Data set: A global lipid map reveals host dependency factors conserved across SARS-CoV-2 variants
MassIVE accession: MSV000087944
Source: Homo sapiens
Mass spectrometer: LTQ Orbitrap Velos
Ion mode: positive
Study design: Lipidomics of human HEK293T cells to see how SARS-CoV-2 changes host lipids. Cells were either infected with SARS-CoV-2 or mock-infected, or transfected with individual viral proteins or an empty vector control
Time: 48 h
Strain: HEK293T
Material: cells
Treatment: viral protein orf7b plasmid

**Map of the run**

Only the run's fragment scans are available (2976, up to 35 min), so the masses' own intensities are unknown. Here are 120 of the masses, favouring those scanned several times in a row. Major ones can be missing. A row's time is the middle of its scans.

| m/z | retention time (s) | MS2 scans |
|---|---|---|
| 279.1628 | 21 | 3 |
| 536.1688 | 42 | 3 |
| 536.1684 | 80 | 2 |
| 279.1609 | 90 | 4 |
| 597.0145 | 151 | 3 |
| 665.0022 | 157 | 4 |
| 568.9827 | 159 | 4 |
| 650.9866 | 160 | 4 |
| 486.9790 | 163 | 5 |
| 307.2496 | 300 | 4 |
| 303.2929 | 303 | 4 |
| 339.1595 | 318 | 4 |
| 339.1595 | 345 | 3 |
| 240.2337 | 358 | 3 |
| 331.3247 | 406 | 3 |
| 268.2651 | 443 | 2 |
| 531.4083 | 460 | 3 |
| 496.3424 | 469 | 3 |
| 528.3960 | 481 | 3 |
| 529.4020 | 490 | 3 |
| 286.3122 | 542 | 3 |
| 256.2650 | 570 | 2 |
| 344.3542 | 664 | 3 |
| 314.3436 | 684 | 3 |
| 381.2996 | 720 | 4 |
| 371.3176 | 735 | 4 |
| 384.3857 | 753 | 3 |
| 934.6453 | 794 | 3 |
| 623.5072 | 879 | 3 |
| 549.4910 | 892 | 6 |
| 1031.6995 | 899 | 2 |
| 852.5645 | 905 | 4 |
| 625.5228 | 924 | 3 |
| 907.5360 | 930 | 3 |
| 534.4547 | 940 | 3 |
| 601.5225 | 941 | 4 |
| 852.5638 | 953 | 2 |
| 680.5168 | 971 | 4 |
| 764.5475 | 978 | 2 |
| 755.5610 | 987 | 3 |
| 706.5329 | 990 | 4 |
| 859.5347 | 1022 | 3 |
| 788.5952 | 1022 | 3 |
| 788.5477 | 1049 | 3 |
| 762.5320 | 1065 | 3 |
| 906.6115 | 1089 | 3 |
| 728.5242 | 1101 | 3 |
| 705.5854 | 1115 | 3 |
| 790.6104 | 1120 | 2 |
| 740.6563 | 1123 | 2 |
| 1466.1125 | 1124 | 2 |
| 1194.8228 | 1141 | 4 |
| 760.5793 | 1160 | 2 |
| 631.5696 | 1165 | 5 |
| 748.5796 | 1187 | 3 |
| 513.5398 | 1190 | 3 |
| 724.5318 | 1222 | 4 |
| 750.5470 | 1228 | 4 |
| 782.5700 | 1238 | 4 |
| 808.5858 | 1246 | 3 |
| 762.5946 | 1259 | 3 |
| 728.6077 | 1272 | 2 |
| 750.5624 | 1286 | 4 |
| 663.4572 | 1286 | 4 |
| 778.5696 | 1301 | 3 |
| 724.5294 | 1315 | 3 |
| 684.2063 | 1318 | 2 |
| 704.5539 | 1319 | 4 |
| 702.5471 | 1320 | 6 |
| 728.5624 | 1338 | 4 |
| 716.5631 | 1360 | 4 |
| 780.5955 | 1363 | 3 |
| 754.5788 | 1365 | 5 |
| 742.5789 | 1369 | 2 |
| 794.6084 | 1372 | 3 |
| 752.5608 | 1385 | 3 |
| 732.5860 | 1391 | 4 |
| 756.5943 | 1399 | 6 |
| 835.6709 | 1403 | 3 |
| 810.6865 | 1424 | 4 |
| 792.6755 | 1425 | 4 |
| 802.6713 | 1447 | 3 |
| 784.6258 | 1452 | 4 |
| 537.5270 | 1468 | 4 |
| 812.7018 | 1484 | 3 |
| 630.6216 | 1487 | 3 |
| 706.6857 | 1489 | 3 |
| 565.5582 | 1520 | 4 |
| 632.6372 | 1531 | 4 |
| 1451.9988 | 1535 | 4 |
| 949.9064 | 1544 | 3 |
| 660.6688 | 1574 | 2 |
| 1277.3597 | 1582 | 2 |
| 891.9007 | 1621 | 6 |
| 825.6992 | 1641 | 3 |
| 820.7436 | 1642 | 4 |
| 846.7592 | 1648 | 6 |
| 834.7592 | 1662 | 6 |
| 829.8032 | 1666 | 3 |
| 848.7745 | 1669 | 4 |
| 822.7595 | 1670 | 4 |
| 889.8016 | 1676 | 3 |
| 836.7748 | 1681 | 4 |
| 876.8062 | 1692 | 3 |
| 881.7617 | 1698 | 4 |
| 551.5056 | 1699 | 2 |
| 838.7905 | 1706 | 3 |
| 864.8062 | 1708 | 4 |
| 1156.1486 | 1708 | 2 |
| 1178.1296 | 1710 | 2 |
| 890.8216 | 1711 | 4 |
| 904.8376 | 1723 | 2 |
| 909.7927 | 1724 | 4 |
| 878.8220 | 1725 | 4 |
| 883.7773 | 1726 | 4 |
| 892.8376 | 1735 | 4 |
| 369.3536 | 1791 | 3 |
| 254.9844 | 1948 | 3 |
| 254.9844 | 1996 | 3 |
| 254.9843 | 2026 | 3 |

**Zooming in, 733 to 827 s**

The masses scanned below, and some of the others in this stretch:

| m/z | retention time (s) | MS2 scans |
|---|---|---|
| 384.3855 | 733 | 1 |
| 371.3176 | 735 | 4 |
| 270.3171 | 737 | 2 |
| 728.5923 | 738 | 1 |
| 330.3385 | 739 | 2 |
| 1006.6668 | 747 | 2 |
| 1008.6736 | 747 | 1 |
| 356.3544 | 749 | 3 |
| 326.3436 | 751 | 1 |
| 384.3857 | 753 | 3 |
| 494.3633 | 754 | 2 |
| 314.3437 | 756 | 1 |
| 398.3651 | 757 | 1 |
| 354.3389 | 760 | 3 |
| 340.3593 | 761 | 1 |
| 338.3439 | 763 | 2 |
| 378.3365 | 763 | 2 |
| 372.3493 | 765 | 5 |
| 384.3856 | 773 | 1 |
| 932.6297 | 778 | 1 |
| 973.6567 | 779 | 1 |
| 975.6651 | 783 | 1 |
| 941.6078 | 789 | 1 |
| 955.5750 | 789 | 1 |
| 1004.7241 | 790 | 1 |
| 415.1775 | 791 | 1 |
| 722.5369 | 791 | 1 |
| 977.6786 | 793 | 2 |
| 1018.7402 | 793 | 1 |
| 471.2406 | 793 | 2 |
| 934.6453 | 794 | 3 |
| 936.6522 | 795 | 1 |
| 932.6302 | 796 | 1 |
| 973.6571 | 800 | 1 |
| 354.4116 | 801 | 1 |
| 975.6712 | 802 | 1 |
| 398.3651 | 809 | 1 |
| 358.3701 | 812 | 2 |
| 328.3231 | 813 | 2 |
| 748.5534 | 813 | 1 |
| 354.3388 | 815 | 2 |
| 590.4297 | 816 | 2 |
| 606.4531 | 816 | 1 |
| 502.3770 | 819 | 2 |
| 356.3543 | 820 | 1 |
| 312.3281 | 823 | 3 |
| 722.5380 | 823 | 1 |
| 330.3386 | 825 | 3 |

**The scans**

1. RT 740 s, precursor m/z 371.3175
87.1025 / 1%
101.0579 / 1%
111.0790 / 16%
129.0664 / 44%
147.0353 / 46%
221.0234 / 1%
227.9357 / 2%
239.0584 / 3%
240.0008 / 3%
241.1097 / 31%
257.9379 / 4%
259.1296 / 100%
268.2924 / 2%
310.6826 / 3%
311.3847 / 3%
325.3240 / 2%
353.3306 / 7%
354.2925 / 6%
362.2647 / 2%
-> Composition C22H43O4+; not identified further. A better scan would help confirm this. Some main peaks are unassigned, so the spectrum may be mixed.

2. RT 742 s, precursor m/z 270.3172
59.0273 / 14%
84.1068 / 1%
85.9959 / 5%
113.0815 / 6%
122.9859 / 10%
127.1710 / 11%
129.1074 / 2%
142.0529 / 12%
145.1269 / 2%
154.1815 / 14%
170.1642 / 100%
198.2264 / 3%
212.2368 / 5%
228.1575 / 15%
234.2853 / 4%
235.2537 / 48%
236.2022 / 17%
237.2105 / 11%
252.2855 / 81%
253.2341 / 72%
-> Tentative composition C18H40N+. Some main peaks are unassigned, so the spectrum may be mixed.

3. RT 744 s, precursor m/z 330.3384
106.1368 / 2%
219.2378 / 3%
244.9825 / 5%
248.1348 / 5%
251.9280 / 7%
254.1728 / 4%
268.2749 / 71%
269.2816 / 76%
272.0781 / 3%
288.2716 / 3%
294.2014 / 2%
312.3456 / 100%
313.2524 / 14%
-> Tentative composition C20H44NO2+. A better scan would help confirm this.

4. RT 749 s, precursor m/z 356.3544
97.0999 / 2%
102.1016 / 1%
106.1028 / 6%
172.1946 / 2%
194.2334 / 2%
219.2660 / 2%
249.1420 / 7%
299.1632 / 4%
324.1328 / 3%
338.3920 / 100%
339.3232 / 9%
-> Composition C22H46NO2+; not identified further. Some main peaks are unassigned, so the spectrum may be mixed.

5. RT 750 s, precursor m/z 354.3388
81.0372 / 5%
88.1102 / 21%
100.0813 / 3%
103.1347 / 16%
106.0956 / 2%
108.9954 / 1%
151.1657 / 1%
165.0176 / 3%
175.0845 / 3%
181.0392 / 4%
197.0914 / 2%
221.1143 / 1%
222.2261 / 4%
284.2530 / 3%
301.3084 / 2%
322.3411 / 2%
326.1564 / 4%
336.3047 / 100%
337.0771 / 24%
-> Composition C22H44NO2+; not identified further. Confidence 0.94.

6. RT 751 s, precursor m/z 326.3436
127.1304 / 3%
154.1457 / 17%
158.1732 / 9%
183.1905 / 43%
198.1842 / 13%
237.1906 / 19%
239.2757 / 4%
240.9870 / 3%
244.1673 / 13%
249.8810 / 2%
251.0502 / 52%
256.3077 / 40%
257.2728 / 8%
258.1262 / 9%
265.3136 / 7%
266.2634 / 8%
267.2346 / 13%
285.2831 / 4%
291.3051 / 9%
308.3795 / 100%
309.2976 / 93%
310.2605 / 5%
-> Tentative composition C21H44NO+. A better scan would help confirm this. Some main peaks are unassigned, so the spectrum may be mixed.

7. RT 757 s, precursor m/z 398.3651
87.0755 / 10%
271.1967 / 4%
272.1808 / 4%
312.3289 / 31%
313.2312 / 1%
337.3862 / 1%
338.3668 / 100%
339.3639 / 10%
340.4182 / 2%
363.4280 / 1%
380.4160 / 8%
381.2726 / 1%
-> Tentative composition C24H48NO3+. A better scan would help confirm this. Some main peaks are unassigned, so the spectrum may be mixed.

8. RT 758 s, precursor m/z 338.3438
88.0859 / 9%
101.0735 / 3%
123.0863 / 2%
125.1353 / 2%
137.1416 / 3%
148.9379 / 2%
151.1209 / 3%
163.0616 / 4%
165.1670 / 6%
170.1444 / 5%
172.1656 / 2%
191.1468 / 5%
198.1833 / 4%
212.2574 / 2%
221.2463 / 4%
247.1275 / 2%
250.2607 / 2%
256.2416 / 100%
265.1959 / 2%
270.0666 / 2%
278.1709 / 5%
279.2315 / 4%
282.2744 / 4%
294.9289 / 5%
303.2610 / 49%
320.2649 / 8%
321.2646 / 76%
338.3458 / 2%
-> Tentative composition C22H44NO+. A better scan would help confirm this. Some main peaks are unassigned, so the spectrum may be mixed.

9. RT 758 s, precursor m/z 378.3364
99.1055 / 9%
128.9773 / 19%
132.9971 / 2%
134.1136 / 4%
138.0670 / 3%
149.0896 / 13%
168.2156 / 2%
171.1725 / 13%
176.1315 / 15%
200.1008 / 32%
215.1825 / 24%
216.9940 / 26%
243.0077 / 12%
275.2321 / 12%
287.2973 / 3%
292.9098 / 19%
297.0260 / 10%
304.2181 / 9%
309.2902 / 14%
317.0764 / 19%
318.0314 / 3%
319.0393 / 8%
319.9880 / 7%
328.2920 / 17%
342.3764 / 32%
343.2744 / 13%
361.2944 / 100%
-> Tentative composition C22H45NNaO2+. Another ion of the same compound would help confirm this. Some main peaks are unassigned, so the spectrum may be mixed.

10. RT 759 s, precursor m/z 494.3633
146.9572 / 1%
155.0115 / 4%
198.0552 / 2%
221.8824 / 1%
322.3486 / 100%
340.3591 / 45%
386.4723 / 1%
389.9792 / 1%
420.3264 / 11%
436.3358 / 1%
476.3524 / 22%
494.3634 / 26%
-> [M+H]+ of LPE O-20:1, C25H52NO6P. Confidence 0.91.
Peaks: 322.3486 C22H44N+; 340.3591 C22H46NO+; 420.3264 C22H47NO4P+ (loss of C3H6O2); 476.3524 C25H51NO5P+ (loss of H2O); 494.3634 C25H53NO6P+ (precursor)

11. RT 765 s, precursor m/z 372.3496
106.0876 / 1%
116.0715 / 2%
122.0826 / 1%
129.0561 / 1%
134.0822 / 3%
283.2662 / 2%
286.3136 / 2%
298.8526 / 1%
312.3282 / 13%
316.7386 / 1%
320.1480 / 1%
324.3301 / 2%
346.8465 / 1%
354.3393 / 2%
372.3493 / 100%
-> Composition C22H46NO3+; not identified further. Confidence 1.00.
Peaks: 106.0876 C4H12NO2+; 116.0715 C5H10NO2+; 122.0826 C4H12NO3+; 129.0561 C6H9O3+; 134.0822 C5H12NO3+; 312.3282 C20H42NO+ (loss of C2H4O2); 354.3393 C22H44NO2+ (loss of H2O); 372.3493 C22H46NO3+ (precursor)
Candidates for C22H45NO3 [M+H]+, with the chance of each: N,N-bis(2-hydroxyethyl)octadec-9-en-1-amine oxide, CCCCCCCCC=CCCCCCCCC[N+]([O-])(CCO)CCO (23%); not listed (77%)

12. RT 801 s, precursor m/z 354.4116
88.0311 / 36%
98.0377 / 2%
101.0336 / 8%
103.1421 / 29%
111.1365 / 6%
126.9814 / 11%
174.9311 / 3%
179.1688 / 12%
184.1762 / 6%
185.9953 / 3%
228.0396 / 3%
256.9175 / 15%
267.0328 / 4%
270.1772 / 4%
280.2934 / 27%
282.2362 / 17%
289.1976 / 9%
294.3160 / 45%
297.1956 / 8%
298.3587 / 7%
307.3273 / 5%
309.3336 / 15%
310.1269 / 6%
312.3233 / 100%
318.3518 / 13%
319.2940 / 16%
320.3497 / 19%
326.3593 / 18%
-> Tentative composition C24H52N+. A better scan would help confirm this. Some main peaks are unassigned, so the spectrum may be mixed.

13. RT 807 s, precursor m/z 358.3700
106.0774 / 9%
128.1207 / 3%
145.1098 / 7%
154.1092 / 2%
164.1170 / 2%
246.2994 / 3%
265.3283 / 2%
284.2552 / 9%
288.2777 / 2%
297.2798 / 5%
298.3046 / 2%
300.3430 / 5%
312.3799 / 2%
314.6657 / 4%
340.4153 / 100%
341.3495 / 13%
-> Tentative composition C22H48NO2+.

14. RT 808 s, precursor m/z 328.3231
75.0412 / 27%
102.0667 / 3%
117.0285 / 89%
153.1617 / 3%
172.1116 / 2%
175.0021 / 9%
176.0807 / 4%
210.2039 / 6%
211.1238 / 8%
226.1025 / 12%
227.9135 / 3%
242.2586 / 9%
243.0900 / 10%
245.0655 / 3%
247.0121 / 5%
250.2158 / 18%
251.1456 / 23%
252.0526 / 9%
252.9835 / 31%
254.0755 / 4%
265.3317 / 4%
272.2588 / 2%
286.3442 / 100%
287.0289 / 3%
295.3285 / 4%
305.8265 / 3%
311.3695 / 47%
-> Tentative composition C20H42NO2+. Some main peaks are unassigned, so the spectrum may be mixed.

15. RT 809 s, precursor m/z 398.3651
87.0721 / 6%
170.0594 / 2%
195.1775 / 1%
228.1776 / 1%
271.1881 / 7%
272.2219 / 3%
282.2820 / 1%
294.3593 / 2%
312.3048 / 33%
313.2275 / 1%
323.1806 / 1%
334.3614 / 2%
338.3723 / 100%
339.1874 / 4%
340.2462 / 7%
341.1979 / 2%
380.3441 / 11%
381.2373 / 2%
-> Tentative composition C24H48NO3+. A better scan would help confirm this. Some main peaks are unassigned, so the spectrum may be mixed.

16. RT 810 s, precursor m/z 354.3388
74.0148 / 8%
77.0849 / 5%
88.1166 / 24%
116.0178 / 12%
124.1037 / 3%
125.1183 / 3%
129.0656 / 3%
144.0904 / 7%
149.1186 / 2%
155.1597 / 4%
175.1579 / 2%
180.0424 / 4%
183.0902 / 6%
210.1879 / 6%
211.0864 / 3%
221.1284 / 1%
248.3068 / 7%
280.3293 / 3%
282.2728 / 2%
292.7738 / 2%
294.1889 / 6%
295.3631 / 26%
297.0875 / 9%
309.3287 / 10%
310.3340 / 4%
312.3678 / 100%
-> Tentative composition C22H44NO2+. A better scan would help confirm this. Some main peaks are unassigned, so the spectrum may be mixed.

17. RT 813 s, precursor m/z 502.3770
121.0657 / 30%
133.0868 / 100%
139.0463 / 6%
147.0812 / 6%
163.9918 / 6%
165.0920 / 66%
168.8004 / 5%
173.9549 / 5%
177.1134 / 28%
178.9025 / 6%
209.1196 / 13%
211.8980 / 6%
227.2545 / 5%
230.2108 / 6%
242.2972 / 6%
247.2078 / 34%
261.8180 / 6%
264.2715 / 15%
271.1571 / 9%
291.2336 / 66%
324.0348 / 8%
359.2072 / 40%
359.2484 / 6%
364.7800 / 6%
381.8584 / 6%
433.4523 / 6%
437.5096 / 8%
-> Tentatively CCCCCCCCCc1ccc(OCCOCCOCCOCCOCCOCCO)cc1 or a related isomer (C27H48O7, [M+NH4]+). Confidence 0.51. Class: Benzene and substituted derivatives.
Peaks: 121.0657 C8H9O+; 147.0812 C10H11O+; 165.0920 C10H13O2+; 247.2078 C17H27O+
Candidates for C27H48O7 [M+NH4]+, with the chance of each: CCCCCCCCCc1ccc(OCCOCCOCCOCCOCCOCCO)cc1 (37%); CCCCCCC(C)(C)c1ccc(OCCOCCOCCOCCOCCOCCO)cc1 (29%); CCC(C)CCC(CC)c1ccc(OCCOCCOCCOCCOCCOCCO)cc1 (4%); not listed (30%)

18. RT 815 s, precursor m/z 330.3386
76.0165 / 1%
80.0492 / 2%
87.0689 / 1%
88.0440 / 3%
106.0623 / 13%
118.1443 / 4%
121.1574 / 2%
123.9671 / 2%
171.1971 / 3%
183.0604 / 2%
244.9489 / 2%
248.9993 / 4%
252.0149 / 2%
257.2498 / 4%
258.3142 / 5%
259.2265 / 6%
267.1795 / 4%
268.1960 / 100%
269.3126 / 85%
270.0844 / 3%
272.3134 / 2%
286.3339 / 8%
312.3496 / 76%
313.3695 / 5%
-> Tentative composition C20H44NO2+. Some main peaks are unassigned, so the spectrum may be mixed.

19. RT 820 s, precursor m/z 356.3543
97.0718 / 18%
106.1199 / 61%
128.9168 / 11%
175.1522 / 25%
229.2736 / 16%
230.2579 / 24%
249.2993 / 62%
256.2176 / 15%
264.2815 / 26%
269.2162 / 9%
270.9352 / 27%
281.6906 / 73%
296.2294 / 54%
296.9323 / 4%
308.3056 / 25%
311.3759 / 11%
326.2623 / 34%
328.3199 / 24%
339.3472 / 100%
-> Tentative composition C22H46NO2+. Some main peaks are unassigned, so the spectrum may be mixed.

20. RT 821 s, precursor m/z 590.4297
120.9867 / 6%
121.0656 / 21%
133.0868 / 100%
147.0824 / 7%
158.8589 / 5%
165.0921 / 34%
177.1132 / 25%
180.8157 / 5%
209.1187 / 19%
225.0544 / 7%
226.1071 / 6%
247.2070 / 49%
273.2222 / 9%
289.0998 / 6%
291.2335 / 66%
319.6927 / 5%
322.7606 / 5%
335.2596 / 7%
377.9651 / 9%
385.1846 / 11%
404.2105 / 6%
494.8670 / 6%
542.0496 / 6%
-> Tentatively CCCCCCCCCc1ccc(OCCOCCOCCOCCOCCOCCOCCOCCO)cc1 or a related isomer (C31H56O9, [M+NH4]+). Confidence 0.52.
Peaks: 121.0656 C8H9O+; 165.0921 C10H13O2+; 209.1187 C12H17O3+; 247.2070 C17H27O+; 273.2222 C19H29O+; 291.2335 C19H31O2+
Candidates for C31H56O9 [M+NH4]+, with the chance of each: CCCCCCCCCc1ccc(OCCOCCOCCOCCOCCOCCOCCOCCO)cc1 (33%); CCC(C)CCC(CC)c1ccc(OCCOCCOCCOCCOCCOCCOCCOCCO)cc1 (4%); CCCCCCC(C)(C)c1ccc(OCCOCCOCCOCCOCCOCCOCCOCCO)cc1 (4%); CCCCC(CCCC)c1ccc(OCCOCCOCCOCCOCCOCCOCCOCCO)cc1 (3%); not listed (56%)

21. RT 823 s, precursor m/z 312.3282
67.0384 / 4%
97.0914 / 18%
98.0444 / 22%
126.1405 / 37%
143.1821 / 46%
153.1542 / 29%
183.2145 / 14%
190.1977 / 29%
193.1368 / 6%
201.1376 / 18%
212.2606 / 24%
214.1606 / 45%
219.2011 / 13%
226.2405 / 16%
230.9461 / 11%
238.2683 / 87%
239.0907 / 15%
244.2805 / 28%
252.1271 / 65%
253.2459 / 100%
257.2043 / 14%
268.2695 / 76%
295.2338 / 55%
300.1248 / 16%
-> Tentative composition C20H42NO+. A better scan would help confirm this. Some main peaks are unassigned, so the spectrum may be mixed.

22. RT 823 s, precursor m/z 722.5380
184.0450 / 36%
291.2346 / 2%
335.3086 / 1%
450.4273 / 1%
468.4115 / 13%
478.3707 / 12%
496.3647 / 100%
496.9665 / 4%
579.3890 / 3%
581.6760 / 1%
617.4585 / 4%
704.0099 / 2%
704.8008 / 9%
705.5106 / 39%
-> Tentative composition C38H77NO9P+. A better scan would help confirm this.

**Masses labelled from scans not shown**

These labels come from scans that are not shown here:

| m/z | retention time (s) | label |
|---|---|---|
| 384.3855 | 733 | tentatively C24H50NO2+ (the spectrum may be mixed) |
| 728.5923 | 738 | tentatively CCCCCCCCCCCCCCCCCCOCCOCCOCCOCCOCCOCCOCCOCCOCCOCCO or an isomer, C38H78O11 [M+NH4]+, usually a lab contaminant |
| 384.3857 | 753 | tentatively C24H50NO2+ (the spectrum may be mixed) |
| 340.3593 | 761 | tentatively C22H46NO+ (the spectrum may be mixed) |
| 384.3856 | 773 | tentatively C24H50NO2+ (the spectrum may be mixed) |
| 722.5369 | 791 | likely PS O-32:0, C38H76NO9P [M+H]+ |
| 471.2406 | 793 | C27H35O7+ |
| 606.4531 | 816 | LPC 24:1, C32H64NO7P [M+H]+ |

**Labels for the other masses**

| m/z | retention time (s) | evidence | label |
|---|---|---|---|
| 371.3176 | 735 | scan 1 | probably C22H43O4+ (the spectrum may be mixed) |
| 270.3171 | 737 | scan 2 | tentatively C18H40N+ (the spectrum may be mixed) |
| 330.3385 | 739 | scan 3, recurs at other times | tentatively C20H44NO2+ (perhaps background, or a peak's tail) |
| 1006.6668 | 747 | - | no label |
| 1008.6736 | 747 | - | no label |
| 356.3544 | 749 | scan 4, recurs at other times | probably C22H46NO2+ (the spectrum may be mixed) (perhaps background, or a peak's tail) |
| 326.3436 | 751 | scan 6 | tentatively C21H44NO+ (the spectrum may be mixed) |
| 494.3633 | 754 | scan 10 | LPE O-20:1, C25H52NO6P [M+H]+ |
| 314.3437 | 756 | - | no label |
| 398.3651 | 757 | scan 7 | tentatively C24H48NO3+ (the spectrum may be mixed) |
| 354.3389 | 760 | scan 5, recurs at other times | C22H44NO2+ (perhaps background, or a peak's tail) |
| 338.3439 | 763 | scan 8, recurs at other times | tentatively C22H44NO+ (the spectrum may be mixed) (perhaps background, or a peak's tail) |
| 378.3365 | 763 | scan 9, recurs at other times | tentatively C22H45NNaO2+ (the spectrum may be mixed) (perhaps background, or a peak's tail) |
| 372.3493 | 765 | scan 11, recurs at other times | C22H46NO3+ (perhaps background, or a peak's tail) |
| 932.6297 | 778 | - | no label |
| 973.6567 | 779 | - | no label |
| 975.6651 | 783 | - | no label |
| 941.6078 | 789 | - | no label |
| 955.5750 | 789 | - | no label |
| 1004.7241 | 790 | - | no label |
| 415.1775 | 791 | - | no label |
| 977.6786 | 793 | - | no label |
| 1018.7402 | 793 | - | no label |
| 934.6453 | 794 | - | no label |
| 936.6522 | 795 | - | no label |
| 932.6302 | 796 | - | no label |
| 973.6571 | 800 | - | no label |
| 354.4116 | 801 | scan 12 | tentatively C24H52N+ (the spectrum may be mixed) |
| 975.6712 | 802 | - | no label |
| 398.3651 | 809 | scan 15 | tentatively C24H48NO3+ (the spectrum may be mixed) |
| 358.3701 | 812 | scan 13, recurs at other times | tentatively C22H48NO2+ (perhaps background, or a peak's tail) |
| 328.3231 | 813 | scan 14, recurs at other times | tentatively C20H42NO2+ (the spectrum may be mixed) (perhaps background, or a peak's tail) |
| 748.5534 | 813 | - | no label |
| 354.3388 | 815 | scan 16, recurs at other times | tentatively C22H44NO2+ (the spectrum may be mixed) (perhaps background, or a peak's tail) |
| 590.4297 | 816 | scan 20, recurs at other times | tentatively CCCCCCCCCc1ccc(OCCOCCOCCOCCOCCOCCOCCOCCO)cc1 or an isomer, C31H56O9 [M+NH4]+, usually a lab contaminant (perhaps background, or a peak's tail) |
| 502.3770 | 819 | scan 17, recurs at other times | tentatively CCCCCCCCCc1ccc(OCCOCCOCCOCCOCCOCCO)cc1 or an isomer, C27H48O7 [M+NH4]+, usually a lab contaminant (perhaps background, or a peak's tail) |
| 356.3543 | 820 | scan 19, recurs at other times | tentatively C22H46NO2+ (the spectrum may be mixed) (perhaps background, or a peak's tail) |
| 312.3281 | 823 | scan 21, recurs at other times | tentatively C20H42NO+ (the spectrum may be mixed) (perhaps background, or a peak's tail) |
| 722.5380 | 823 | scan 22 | tentatively C38H77NO9P+ |
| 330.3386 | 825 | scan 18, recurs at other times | tentatively C20H44NO2+ (the spectrum may be mixed) (perhaps background, or a peak's tail) |